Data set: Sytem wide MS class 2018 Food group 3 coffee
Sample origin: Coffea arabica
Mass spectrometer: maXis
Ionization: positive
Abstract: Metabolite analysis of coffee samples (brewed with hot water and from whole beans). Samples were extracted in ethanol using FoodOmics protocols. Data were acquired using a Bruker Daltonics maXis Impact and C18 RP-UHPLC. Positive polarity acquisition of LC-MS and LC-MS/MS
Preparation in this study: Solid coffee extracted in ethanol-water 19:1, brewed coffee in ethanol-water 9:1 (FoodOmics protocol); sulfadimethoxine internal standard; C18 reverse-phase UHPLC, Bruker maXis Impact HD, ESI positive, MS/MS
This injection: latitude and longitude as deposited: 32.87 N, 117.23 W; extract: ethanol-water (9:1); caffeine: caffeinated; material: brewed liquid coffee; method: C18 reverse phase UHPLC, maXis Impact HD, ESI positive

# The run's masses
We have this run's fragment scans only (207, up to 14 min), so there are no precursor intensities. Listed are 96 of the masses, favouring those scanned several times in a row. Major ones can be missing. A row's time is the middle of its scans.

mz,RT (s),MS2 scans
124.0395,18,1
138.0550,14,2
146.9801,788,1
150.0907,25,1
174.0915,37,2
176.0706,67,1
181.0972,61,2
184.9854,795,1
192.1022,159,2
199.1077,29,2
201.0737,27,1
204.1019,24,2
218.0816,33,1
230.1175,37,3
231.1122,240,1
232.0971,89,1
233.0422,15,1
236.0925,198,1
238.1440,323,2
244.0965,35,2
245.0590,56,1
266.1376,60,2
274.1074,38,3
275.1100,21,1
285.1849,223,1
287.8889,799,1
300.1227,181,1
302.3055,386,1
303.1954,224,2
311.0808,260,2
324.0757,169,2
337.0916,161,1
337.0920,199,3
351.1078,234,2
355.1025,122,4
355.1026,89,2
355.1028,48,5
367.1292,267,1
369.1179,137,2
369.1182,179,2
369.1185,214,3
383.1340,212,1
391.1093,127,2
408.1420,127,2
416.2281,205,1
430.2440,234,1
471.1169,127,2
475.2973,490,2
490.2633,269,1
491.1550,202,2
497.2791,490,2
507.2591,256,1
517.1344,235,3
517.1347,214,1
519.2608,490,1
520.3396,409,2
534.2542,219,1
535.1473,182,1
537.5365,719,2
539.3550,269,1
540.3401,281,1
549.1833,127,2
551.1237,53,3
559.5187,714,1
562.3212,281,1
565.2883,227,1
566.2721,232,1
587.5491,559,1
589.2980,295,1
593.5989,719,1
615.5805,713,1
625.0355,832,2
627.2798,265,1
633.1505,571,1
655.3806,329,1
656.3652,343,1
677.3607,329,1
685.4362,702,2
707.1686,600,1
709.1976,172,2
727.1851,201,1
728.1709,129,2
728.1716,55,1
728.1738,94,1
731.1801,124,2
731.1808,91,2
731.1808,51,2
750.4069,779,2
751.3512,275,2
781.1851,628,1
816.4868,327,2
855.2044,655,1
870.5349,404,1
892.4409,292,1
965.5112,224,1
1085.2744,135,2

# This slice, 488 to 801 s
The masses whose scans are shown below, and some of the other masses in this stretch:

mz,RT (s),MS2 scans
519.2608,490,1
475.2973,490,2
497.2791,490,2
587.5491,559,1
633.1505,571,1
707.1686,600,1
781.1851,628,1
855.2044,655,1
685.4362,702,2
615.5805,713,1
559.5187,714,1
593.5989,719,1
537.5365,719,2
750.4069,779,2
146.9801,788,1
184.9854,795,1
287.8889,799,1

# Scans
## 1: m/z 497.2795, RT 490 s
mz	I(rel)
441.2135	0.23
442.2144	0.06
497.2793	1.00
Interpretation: Ion formula C28H43NaO4P+; adduct and structure open. This ion alone may not settle the call.

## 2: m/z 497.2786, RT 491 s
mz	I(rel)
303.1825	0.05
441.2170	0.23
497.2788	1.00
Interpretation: C28H43NaO4P+; most likely C28H43O4P as [M+Na]+. No structure assigned. Class: Organic phosphoric acids and derivatives. This ion alone may not settle the call.
Annotated peaks:
- 497.2788 C28H43NaO4P+ (precursor)
- 441.2170 C24H35NaO4P+ (loss of C4H8)

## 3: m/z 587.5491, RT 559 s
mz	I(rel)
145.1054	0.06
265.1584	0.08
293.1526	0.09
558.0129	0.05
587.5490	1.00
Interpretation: Ion formula probably C36H72N2NaO2+. This ion alone may not settle the call.

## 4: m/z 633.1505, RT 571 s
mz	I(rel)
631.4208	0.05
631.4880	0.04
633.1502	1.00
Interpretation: Reads as siloxane background ion. This scan alone may not settle the call.

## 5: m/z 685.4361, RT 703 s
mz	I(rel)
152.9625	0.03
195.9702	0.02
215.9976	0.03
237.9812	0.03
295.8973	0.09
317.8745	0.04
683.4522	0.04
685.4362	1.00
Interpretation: Ion formula C42H63NaO4P+; adduct and structure open. This ion alone may not settle the call.

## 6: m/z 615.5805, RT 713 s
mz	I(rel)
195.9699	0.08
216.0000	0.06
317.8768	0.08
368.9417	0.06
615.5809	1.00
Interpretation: Reads as inorganic or metal-containing ion.

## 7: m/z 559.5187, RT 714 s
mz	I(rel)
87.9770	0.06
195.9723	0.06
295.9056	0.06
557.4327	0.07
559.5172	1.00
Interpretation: Ion formula C34H68N2NaO2+; adduct and structure open. This ion alone may not settle the call.

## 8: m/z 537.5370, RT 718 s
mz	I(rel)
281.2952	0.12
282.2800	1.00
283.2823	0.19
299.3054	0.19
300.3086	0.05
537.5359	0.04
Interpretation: Tentatively N-[2-(hexadecanoylamino)ethyl]hexadecanamide, CCCCCCCCCCCCCCCC(=O)NCCNC(=O)CCCCCCCCCCCCCCC or a related isomer (C34H68N2O2, [M+H]+).
Annotated peaks:
- 537.5359 C34H69N2O2+ (precursor)
- 299.3054 C18H39N2O+
- 282.2800 C18H36NO+
- 281.2952 C18H37N2+

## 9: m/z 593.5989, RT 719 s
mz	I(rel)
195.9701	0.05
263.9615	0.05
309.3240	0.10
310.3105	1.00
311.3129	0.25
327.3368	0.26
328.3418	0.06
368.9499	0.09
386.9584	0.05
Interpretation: Tentatively CCCCCCCCCCCCCCCCCC(=O)NCCNC(=O)CCCCCCCCCCCCCCCCC or a related isomer (C38H76N2O2, [M+H]+). This scan alone may not settle the call.
Annotated peaks:
- 327.3368 C20H43N2O+
- 310.3105 C20H40NO+

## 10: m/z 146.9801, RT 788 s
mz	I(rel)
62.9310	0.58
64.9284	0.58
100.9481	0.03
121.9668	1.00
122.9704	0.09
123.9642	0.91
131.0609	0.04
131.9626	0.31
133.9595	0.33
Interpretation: Reads as inorganic or metal-containing ion.

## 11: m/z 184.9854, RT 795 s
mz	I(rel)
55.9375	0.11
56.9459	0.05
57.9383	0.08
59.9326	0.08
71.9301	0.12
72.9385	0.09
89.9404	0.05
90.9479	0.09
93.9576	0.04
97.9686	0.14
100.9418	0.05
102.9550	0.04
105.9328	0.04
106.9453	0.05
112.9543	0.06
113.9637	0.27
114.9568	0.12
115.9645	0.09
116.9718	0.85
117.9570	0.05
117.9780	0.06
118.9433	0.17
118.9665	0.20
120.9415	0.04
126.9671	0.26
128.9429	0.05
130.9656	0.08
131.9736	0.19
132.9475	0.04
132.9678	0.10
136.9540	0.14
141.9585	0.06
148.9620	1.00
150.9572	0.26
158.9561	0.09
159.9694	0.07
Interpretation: Reads as inorganic or metal-containing ion.

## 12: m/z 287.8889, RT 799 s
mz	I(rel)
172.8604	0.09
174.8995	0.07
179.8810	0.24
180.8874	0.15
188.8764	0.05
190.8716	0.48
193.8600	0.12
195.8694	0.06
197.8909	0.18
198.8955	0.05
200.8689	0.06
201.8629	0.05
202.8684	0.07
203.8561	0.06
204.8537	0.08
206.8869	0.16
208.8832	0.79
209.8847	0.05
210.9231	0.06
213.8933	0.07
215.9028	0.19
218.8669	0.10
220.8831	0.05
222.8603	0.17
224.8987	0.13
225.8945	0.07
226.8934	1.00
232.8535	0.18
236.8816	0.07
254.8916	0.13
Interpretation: Reads as inorganic or metal-containing ion.

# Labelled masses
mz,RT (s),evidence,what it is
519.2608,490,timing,probably [M+2Na-H]+ of the molecule that gives 497.2791 (C28H43O4P)
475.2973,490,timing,probably [M+H]+ of the molecule that gives 497.2791 (C28H43O4P)
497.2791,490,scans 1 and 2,probably C28H43O4P [M+Na]+
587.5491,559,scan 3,tentatively C36H72N2NaO2+
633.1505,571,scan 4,probably a siloxane background ion
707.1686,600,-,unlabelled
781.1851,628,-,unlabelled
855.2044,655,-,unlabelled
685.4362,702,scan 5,probably C42H63NaO4P+
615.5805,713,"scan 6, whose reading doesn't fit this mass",unlabelled
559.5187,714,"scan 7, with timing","probably [M+Na]+ of the molecule that gives 537.5365 (tentatively N-[2-(hexadecanoylamino)ethyl]hexadecanamide or an isomer), usually a lab contaminant"
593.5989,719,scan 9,"tentatively CCCCCCCCCCCCCCCCCC(=O)NCCNC(=O)CCCCCCCCCCCCCCCCC or an isomer, C38H76N2O2 [M+H]+, usually a lab contaminant"
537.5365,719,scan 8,"tentatively N-[2-(hexadecanoylamino)ethyl]hexadecanamide or an isomer, C34H68N2O2 [M+H]+, usually a lab contaminant"
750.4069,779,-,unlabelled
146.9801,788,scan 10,probably an inorganic or metal-containing ion
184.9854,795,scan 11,probably an inorganic or metal-containing ion
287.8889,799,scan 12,probably an inorganic or metal-containing ion

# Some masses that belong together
- At 490 s, 3 masses probably come from one molecule, C28H43O4P: 497.2791 [M+Na]+, 475.2973 [M+H]+ and 519.2608 [M+2Na-H]+.
- At 719 s, 2 masses probably come from one molecule, tentatively N-[2-(hexadecanoylamino)ethyl]hexadecanamide or an isomer (C34H68N2O2), usually a lab contaminant: 537.5365 [M+H]+ and 559.5187 [M+Na]+.